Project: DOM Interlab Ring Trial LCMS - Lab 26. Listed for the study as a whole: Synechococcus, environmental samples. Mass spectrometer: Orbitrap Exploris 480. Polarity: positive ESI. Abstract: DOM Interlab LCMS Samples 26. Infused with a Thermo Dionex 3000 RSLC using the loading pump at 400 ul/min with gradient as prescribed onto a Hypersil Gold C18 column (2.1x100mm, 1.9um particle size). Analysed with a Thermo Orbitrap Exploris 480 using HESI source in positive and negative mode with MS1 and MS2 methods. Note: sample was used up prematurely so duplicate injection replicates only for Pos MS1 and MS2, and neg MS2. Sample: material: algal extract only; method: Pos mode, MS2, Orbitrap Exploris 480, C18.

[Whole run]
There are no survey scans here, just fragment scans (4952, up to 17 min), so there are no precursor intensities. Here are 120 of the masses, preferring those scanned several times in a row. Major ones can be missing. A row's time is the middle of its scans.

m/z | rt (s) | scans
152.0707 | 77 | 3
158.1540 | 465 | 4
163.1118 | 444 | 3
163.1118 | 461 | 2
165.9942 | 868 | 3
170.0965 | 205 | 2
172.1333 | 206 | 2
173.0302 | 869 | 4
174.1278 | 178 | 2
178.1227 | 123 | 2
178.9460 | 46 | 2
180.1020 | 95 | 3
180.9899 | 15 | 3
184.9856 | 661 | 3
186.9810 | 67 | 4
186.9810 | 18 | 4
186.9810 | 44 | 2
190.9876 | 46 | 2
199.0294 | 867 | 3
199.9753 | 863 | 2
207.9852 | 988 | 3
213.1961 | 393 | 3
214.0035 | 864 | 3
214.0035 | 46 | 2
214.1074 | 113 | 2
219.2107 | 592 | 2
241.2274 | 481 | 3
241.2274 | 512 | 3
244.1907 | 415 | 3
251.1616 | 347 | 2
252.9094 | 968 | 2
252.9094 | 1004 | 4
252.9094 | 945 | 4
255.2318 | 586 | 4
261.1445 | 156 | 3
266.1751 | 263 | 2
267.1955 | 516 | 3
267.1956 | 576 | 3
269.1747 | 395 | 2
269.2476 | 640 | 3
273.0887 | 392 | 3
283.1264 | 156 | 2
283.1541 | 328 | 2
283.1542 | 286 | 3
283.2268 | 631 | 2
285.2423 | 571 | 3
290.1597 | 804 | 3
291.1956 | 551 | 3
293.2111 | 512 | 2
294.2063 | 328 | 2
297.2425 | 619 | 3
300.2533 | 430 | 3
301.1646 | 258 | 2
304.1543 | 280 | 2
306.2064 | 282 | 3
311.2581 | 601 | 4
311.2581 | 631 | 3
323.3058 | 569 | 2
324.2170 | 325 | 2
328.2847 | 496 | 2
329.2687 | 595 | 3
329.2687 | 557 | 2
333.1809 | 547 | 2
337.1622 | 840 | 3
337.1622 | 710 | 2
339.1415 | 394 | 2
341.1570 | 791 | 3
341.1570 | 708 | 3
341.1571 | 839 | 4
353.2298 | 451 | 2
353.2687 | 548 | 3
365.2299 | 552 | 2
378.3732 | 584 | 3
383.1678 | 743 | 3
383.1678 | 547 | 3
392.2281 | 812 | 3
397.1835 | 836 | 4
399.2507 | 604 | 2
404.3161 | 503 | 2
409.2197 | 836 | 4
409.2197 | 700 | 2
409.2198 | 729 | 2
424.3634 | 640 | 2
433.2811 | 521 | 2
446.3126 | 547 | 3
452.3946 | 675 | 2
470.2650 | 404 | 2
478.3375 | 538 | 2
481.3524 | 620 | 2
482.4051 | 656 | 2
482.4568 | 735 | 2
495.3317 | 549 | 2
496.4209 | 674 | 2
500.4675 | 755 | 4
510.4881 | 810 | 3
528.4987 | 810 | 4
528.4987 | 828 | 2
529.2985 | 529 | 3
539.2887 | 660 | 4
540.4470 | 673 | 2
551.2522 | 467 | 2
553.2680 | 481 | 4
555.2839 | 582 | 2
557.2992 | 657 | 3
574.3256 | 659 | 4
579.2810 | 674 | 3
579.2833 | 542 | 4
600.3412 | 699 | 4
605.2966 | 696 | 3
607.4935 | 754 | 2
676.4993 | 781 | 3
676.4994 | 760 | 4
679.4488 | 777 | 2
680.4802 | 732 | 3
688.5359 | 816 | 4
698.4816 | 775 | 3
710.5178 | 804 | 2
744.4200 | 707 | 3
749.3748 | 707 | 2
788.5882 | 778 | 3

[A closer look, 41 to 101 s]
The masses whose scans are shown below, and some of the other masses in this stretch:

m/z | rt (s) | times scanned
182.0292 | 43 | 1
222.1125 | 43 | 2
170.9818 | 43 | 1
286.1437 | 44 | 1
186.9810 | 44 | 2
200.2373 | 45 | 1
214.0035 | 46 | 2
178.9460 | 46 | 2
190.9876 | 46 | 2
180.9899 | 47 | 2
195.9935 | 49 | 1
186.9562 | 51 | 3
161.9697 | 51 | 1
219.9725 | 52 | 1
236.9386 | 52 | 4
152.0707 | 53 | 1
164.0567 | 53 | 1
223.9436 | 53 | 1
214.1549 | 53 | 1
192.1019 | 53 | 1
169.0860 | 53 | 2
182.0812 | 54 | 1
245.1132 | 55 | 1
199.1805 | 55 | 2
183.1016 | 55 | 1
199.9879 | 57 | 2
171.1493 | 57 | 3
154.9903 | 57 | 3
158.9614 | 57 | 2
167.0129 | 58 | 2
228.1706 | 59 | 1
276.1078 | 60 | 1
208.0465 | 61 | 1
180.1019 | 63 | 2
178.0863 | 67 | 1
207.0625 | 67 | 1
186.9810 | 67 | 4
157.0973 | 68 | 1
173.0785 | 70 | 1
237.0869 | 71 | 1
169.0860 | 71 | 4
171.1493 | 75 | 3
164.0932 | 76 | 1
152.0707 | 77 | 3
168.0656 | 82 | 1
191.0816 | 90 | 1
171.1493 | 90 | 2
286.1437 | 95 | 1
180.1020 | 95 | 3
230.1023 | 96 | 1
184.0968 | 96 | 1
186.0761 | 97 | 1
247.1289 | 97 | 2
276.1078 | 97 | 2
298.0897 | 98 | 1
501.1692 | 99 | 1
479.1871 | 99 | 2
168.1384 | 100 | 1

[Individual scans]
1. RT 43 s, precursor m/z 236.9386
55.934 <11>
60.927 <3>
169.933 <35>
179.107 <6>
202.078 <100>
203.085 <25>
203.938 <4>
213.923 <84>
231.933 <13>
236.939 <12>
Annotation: Reads as inorganic or metal-containing ion. Confidence 0.80.

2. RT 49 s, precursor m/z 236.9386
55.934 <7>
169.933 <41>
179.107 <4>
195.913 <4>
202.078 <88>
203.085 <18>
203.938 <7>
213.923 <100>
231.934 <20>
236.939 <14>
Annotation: Reads as inorganic or metal-containing ion. Confidence 0.80.

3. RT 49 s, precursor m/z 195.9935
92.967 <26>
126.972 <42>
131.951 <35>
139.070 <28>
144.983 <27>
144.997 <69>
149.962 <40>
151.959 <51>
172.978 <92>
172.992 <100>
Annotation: Reads as inorganic or metal-containing ion. Confidence 0.80.

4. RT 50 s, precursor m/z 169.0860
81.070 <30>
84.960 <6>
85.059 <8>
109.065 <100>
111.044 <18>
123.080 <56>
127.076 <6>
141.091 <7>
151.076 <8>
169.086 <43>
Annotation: Likely formula C9H12O3 ([M+H]+, ion C9H13O3+). Confidence 0.87.
Peak assignments:
  81.070: C6H9+ (C3H4O3 lost)
  109.065: C7H9O+ (C2H4O2 lost)
  111.044: C6H7O2+ (C3H6O lost)
  123.080: C8H11O+ (CH2O2 lost)
  127.076: C7H11O2+ (C2H2O lost)
  141.091: C8H13O2+ (CO lost)
  151.076: C9H11O2+ (H2O lost)
  169.086: C9H13O3+ (precursor)
Ranked candidates for C9H12O3 [M+H]+:
  3-methyl-2-(3-oxobutyl)-2H-furan-5-one, CC(=O)CCC1OC(=O)C=C1C: 7%
  3,5-dimethyl-5-(2-oxopropyl)furan-2-one, CC(=O)CC1(C)C=C(C)C(=O)O1: 7%
  CC(=O)CCC1=C(C)COC1=O (in silico): 7%
  CC(=O)CC1OC(=O)C(C)=C1C (in silico): 3%
  none of these: 76%

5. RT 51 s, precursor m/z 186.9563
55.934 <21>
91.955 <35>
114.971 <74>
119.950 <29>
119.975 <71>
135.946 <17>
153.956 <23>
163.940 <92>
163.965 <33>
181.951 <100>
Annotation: Reads as inorganic or metal-containing ion. Confidence 0.80.

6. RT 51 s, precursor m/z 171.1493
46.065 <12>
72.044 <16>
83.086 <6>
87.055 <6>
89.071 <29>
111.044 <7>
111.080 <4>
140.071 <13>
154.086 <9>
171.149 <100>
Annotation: Likely formula C9H18N2O ([M+H]+, ion C9H19N2O+). Confidence 0.96.
Peak assignments:
  46.065: C2H8N+ (C7H11NO lost)
  72.044: C3H6NO+ (C6H13N lost)
  83.086: C6H11+ (C3H8N2O lost)
  87.055: C3H7N2O+ (C6H12 lost)
  89.071: C3H9N2O+ (C6H10 lost)
  111.080: C7H11O+ (C2H8N2 lost)
  171.149: C9H19N2O+ (precursor)

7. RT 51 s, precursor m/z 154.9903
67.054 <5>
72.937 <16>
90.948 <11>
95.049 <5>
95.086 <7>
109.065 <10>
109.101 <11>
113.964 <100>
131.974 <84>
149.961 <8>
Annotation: Likely iron adduct ion: FeC4H7N2O+. Confidence 0.92.

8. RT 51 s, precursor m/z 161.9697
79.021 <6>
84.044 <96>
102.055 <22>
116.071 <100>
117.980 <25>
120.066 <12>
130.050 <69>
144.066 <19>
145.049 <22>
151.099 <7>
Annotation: Mass differences fit CO2 to 117.980.

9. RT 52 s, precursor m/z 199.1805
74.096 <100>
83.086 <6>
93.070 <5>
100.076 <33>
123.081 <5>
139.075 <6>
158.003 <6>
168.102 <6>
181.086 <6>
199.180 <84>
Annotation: Likely formula C11H22N2O ([M+H]+, ion C11H23N2O+). Confidence 0.95. Class: Organic carbonic acids and derivatives.
Peak assignments:
  74.096: C4H12N+ (C7H11NO lost)
  83.086: C6H11+ (C5H12N2O lost)
  93.070: C7H9+
  100.076: C5H10NO+ (C6H13N lost)
  199.180: C11H23N2O+ (precursor)
Ranked candidates for C11H22N2O [M+H]+:
  3-cyclohexyl-1,1-diethylurea, CCN(CC)C(=O)NC1CCCCC1: 25%
  3-(cyclopentylmethyl)-1,1-diethylurea, CCN(CC)C(=O)NCC1CCCC1: 6%
  none of these: 69%

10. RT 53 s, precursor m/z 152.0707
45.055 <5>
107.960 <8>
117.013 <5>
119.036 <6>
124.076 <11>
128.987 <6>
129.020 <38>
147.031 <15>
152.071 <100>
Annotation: Likely formula C8H9NO2 ([M+H]+, ion C8H10NO2+).

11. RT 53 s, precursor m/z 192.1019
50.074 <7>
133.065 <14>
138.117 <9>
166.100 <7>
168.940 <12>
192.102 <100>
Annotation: Composition C11H14NO2+; not identified further.

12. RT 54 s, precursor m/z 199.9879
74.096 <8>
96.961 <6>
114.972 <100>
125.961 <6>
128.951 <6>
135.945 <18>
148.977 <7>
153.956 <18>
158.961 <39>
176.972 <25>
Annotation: Reads as inorganic or metal-containing ion. Confidence 0.80.

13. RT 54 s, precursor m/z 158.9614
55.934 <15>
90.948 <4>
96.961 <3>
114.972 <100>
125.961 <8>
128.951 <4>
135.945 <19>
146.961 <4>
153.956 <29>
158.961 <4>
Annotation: Reads as salt cluster ion. Confidence 0.80.

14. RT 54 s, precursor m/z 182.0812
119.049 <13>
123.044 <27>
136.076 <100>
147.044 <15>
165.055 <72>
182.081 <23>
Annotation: C9H11NO3, seen as [M+H]+. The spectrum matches Tyrosine, NC(Cc1ccc(O)cc1)C(=O)O (MSI level 2). (Carboxylic acids and derivatives).
Peak assignments:
  119.049: C8H7O+ (CH5NO2 lost)
  123.044: C7H7O2+ (C2H5NO lost)
  136.076: C8H10NO+ (CH2O2 lost)
  147.044: C9H7O2+ (H2O + NH3 lost)
  165.055: C9H9O3+ (NH3 lost)
  182.081: C9H12NO3+ (precursor)

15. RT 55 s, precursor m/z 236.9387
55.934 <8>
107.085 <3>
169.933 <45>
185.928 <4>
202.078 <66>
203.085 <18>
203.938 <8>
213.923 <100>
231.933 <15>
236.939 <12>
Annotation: Reads as inorganic or metal-containing ion. Confidence 0.80.

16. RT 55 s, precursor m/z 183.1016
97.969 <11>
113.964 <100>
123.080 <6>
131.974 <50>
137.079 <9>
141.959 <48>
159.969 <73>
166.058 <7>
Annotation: Reads as inorganic or metal-containing ion. Confidence 0.80.

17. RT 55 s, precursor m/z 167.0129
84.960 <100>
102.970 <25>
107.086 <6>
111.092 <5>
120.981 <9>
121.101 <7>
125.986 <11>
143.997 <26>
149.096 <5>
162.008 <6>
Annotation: Reads as inorganic or metal-containing ion. Confidence 0.80.

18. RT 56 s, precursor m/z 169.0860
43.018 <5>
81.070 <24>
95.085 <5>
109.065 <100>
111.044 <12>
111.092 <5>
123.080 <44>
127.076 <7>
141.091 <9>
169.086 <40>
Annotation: Composition C9H13O3+; not identified further. Confidence 1.00.
Peak assignments:
  43.018: C2H3O+ (C7H10O2 lost)
  81.070: C6H9+ (C3H4O3 lost)
  95.085: C7H11+ (C2H2O3 lost)
  109.065: C7H9O+ (C2H4O2 lost)
  111.044: C6H7O2+ (C3H6O lost)
  123.080: C8H11O+ (CH2O2 lost)
  127.076: C7H11O2+ (C2H2O lost)
  141.091: C8H13O2+ (CO lost)
  169.086: C9H13O3+ (precursor)

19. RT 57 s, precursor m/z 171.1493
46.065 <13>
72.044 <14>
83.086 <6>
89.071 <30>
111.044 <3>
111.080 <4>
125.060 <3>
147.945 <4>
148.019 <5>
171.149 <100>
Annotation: Likely formula C9H18N2O ([M+H]+, ion C9H19N2O+). Confidence 0.98.
Peak assignments:
  46.065: C2H8N+ (C7H11NO lost)
  72.044: C3H6NO+ (C6H13N lost)
  83.086: C6H11+ (C3H8N2O lost)
  89.071: C3H9N2O+ (C6H10 lost)
  111.080: C7H11O+ (C2H8N2 lost)
  171.149: C9H19N2O+ (precursor)
Ranked candidates for C9H18N2O [M+H]+:
  3-Cyclohexyl-1,1-dimethylurea, CN(C)C(=O)NC1CCCCC1: 44%
  none of these: 56%

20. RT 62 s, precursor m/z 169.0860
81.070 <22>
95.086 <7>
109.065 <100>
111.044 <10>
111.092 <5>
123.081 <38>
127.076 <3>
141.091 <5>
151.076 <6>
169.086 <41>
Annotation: Composition C9H13O3+; not identified further. Confidence 1.00.
Peak assignments:
  81.070: C6H9+ (C3H4O3 lost)
  95.086: C7H11+ (C2H2O3 lost)
  109.065: C7H9O+ (C2H4O2 lost)
  111.044: C6H7O2+ (C3H6O lost)
  123.081: C8H11O+ (CH2O2 lost)
  141.091: C8H13O2+ (CO lost)
  151.076: C9H11O2+ (H2O lost)
  169.086: C9H13O3+ (precursor)

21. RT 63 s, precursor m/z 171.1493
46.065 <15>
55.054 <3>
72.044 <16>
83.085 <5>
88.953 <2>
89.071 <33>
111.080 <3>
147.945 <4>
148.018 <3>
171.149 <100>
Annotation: Likely formula C9H18N2O ([M+H]+, ion C9H19N2O+). Confidence 0.98.
Peak assignments:
  46.065: C2H8N+ (C7H11NO lost)
  55.054: C4H7+ (C5H12N2O lost)
  72.044: C3H6NO+ (C6H13N lost)
  83.085: C6H11+ (C3H8N2O lost)
  89.071: C3H9N2O+ (C6H10 lost)
  111.080: C7H11O+ (C2H8N2 lost)
  171.149: C9H19N2O+ (precursor)
Ranked candidates for C9H18N2O [M+H]+:
  3-Cyclohexyl-1,1-dimethylurea, CN(C)C(=O)NC1CCCCC1: 45%
  none of these: 55%

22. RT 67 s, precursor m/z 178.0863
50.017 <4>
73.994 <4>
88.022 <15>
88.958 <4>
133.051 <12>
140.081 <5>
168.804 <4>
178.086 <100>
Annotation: Tentative composition C10H12NO2+.

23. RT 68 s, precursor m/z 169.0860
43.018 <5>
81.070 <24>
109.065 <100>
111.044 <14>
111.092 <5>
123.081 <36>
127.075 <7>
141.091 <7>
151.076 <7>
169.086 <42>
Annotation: Likely formula C9H12O3 ([M+H]+, ion C9H13O3+). Confidence 0.83.
Peak assignments:
  43.018: C2H3O+ (C7H10O2 lost)
  81.070: C6H9+ (C3H4O3 lost)
  109.065: C7H9O+ (C2H4O2 lost)
  111.044: C6H7O2+ (C3H6O lost)
  123.081: C8H11O+ (CH2O2 lost)
  127.075: C7H11O2+ (C2H2O lost)
  141.091: C8H13O2+ (CO lost)
  151.076: C9H11O2+ (H2O lost)
  169.086: C9H13O3+ (precursor)
Ranked candidates for C9H12O3 [M+H]+:
  3-methyl-2-(3-oxobutyl)-2H-furan-5-one, CC(=O)CCC1OC(=O)C=C1C: 14%
  3,5-dimethyl-5-(2-oxopropyl)furan-2-one, CC(=O)CC1(C)C=C(C)C(=O)O1: 14%
  CC(=O)CCC1=C(C)COC1=O (in silico): 5%
  none of these: 67%

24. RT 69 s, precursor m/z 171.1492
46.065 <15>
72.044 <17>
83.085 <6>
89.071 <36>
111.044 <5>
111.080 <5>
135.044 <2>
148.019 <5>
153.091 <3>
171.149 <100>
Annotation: Likely formula C9H18N2O ([M+H]+, ion C9H19N2O+). Confidence 0.97.
Peak assignments:
  46.065: C2H8N+ (C7H11NO lost)
  72.044: C3H6NO+ (C6H13N lost)
  83.085: C6H11+ (C3H8N2O lost)
  89.071: C3H9N2O+ (C6H10 lost)
  111.080: C7H11O+ (C2H8N2 lost)
  171.149: C9H19N2O+ (precursor)
Ranked candidates for C9H18N2O [M+H]+:
  3-Cyclohexyl-1,1-dimethylurea, CN(C)C(=O)NC1CCCCC1: 44%
  none of these: 56%

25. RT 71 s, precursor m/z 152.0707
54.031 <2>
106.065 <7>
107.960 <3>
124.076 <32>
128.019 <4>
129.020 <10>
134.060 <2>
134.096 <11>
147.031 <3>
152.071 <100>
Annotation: Composition C8H10NO2+; not identified further. This ion alone may not settle the call. Confidence 0.92.
Peak assignments:
  106.065: C7H8N+ (CH2O2 lost)
  124.076: C7H10NO+ (CO lost)
  134.060: C8H8NO+ (H2O lost)
  152.071: C8H10NO2+ (precursor)

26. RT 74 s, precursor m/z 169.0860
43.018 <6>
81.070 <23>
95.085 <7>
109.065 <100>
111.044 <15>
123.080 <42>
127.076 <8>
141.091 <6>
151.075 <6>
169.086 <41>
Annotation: Likely formula C9H12O3 ([M+H]+, ion C9H13O3+). Confidence 0.83.
Peak assignments:
  43.018: C2H3O+ (C7H10O2 lost)
  81.070: C6H9+ (C3H4O3 lost)
  95.085: C7H11+ (C2H2O3 lost)
  109.065: C7H9O+ (C2H4O2 lost)
  111.044: C6H7O2+ (C3H6O lost)
  123.080: C8H11O+ (CH2O2 lost)
  127.076: C7H11O2+ (C2H2O lost)
  141.091: C8H13O2+ (CO lost)
  151.075: C9H11O2+ (H2O lost)
  169.086: C9H13O3+ (precursor)
Ranked candidates for C9H12O3 [M+H]+:
  3-methyl-2-(3-oxobutyl)-2H-furan-5-one, CC(=O)CCC1OC(=O)C=C1C: 14%
  3,5-dimethyl-5-(2-oxopropyl)furan-2-one, CC(=O)CC1(C)C=C(C)C(=O)O1: 14%
  CC(=O)CCC1=C(C)COC1=O (in silico): 5%
  none of these: 67%

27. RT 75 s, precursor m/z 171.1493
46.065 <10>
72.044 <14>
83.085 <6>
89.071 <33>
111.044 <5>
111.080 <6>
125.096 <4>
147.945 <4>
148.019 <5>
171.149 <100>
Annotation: Likely formula C9H18N2O ([M+H]+, ion C9H19N2O+). Confidence 0.99.
Peak assignments:
  46.065: C2H8N+ (C7H11NO lost)
  72.044: C3H6NO+ (C6H13N lost)
  83.085: C6H11+ (C3H8N2O lost)
  89.071: C3H9N2O+ (C6H10 lost)
  111.080: C7H11O+ (C2H8N2 lost)
  125.096: C8H13O+ (CH6N2 lost)
  171.149: C9H19N2O+ (precursor)
Ranked candidates for C9H18N2O [M+H]+:
  3-Cyclohexyl-1,1-dimethylurea, CN(C)C(=O)NC1CCCCC1: 45%
  none of these: 55%

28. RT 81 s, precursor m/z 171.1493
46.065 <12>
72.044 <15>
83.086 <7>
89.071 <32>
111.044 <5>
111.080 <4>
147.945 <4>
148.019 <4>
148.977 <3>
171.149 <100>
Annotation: Likely formula C9H18N2O ([M+H]+, ion C9H19N2O+). Confidence 0.99.
Peak assignments:
  46.065: C2H8N+ (C7H11NO lost)
  72.044: C3H6NO+ (C6H13N lost)
  83.086: C6H11+ (C3H8N2O lost)
  89.071: C3H9N2O+ (C6H10 lost)
  111.080: C7H11O+ (C2H8N2 lost)
  171.149: C9H19N2O+ (precursor)
Ranked candidates for C9H18N2O [M+H]+:
  3-Cyclohexyl-1,1-dimethylurea, CN(C)C(=O)NC1CCCCC1: 45%
  none of these: 55%

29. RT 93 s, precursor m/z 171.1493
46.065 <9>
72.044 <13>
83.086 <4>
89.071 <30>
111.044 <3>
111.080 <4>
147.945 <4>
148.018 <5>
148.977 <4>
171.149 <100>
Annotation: Likely formula C9H18N2O ([M+H]+, ion C9H19N2O+). Confidence 0.99.
Peak assignments:
  46.065: C2H8N+ (C7H11NO lost)
  72.044: C3H6NO+ (C6H13N lost)
  83.086: C6H11+ (C3H8N2O lost)
  89.071: C3H9N2O+ (C6H10 lost)
  111.080: C7H11O+ (C2H8N2 lost)
  171.149: C9H19N2O+ (precursor)
Ranked candidates for C9H18N2O [M+H]+:
  3-Cyclohexyl-1,1-dimethylurea, CN(C)C(=O)NC1CCCCC1: 45%
  none of these: 55%

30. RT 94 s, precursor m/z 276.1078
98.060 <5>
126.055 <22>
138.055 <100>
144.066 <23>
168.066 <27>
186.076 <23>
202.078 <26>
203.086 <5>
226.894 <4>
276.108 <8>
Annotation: Composition C11H18NO7+; not identified further. Confidence 0.96. Class: Organooxygen compounds.
Peak assignments:
  98.060: C5H8NO+ (C6H10O6 lost)
  126.055: C6H8NO2+ (C5H10O5 lost)
  138.055: C7H8NO2+ (C4H10O5 lost)
  144.066: C6H10NO3+ (C5H8O4 lost)
  168.066: C8H10NO3+ (C3H8O4 lost)
  186.076: C8H12NO4+ (C3H6O3 lost)
  276.108: C11H18NO7+ (precursor)

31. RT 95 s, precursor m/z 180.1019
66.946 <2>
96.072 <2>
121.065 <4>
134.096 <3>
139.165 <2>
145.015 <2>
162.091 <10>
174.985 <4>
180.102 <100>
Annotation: Likely formula C10H13NO2 ([M+H]+, ion C10H14NO2+). Confidence 0.94.
Peak assignments:
  121.065: C8H9O+ (C2H5NO lost)
  134.096: C9H12N+ (CH2O2 lost)
  162.091: C10H12NO+ (H2O lost)
  180.102: C10H14NO2+ (precursor)

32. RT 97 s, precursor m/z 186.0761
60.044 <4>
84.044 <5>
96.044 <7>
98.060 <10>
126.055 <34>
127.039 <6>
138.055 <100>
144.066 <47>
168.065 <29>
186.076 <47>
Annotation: Composition C8H12NO4+; not identified further. Confidence 1.00. Class: Organooxygen compounds.
Peak assignments:
  60.044: C2H6NO+ (C6H6O3 lost)
  84.044: C4H6NO+ (C4H6O3 lost)
  96.044: C5H6NO+ (C3H6O3 lost)
  98.060: C5H8NO+ (C3H4O3 lost)
  126.055: C6H8NO2+ (C2H4O2 lost)
  127.039: C6H7O3+ (C2H5NO lost)
  138.055: C7H8NO2+ (CH4O2 lost)
  144.066: C6H10NO3+ (C2H2O lost)
  168.065: C8H10NO3+ (H2O lost)
  186.076: C8H12NO4+ (precursor)

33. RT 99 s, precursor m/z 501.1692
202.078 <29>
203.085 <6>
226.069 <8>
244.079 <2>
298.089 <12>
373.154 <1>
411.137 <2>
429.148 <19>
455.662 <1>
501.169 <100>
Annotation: Composition C19H30N2NaO12+; not identified further. This ion alone may not settle the call. Confidence 0.98.
Peak assignments:
  226.069: C8H13NNaO5+
  244.079: C8H15NNaO6+
  298.089: C11H17NNaO7+
  411.137: C16H24N2NaO9+ (C3H6O3 lost)
  429.148: C16H26N2NaO10+ (C3H4O2 lost)
  501.169: C19H30N2NaO12+ (precursor)

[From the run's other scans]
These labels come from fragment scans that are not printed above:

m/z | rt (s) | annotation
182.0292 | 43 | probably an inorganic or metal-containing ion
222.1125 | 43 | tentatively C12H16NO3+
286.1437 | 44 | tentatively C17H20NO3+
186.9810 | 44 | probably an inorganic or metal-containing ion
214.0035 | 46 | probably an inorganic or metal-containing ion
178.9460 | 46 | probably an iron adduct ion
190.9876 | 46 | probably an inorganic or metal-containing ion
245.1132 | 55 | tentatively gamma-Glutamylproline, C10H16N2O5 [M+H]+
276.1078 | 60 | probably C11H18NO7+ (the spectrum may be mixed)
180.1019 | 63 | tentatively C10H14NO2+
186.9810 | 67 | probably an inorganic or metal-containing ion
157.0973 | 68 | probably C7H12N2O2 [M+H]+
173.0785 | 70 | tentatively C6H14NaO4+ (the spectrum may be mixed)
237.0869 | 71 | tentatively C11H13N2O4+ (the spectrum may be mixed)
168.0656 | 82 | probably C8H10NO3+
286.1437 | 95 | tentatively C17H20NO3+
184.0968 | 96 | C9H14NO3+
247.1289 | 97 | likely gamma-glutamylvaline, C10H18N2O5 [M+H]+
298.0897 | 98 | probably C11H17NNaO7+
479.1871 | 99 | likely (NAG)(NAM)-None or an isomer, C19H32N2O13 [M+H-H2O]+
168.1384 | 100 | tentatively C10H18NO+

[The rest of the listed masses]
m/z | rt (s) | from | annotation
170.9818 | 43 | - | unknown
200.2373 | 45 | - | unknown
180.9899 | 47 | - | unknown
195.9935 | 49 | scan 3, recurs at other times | probably an inorganic or metal-containing ion (perhaps background, or a peak's tail)
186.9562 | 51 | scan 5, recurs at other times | probably an inorganic or metal-containing ion (perhaps background, or a peak's tail)
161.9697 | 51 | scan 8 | unknown
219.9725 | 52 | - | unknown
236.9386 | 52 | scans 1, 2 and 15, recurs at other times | probably an inorganic or metal-containing ion (perhaps background, or a peak's tail)
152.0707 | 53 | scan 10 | probably C8H9NO2 [M+H]+
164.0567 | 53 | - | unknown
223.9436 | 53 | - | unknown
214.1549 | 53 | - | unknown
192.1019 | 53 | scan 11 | probably C11H14NO2+
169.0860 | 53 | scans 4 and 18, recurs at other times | probably C9H12O3 [M+H]+ (perhaps background, or a peak's tail)
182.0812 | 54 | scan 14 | putatively Tyrosine, C9H11NO3 [M+H]+
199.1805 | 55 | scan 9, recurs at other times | probably C11H22N2O [M+H]+ (perhaps background, or a peak's tail)
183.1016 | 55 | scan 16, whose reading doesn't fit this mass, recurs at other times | unknown (perhaps background, or a peak's tail)
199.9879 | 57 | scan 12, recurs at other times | probably an inorganic or metal-containing ion (perhaps background, or a peak's tail)
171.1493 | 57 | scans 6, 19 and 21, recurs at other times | probably C9H18N2O [M+H]+ (perhaps background, or a peak's tail)
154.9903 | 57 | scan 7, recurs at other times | probably an iron adduct ion (perhaps background, or a peak's tail)
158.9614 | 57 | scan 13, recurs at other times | probably a salt cluster ion (perhaps background, or a peak's tail)
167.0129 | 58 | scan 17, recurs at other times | probably an inorganic or metal-containing ion (perhaps background, or a peak's tail)
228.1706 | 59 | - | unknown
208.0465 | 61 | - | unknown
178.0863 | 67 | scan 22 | tentatively C10H12NO2+
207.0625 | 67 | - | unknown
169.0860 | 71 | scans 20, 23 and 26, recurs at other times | probably C9H12O3 [M+H]+ (perhaps background, or a peak's tail)
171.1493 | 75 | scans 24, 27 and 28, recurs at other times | probably C9H18N2O [M+H]+ (perhaps background, or a peak's tail)
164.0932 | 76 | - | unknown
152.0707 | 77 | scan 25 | probably C8H10NO2+
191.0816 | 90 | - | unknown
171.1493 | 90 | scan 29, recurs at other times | probably C9H18N2O [M+H]+ (perhaps background, or a peak's tail)
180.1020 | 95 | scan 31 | probably C10H13NO2 [M+H]+
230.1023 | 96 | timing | probably [M+H-NH3]+ of the molecule that gives 247.1289 (likely gamma-glutamylvaline)
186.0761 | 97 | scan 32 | C8H12NO4+
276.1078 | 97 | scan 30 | C11H18NO7+
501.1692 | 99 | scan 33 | probably C19H30N2NaO12+

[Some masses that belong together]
- At 97 s, 2 masses probably come from one molecule, likely gamma-glutamylvaline (C10H18N2O5): 247.1289 [M+H]+ and 230.1023 [M+H-NH3]+.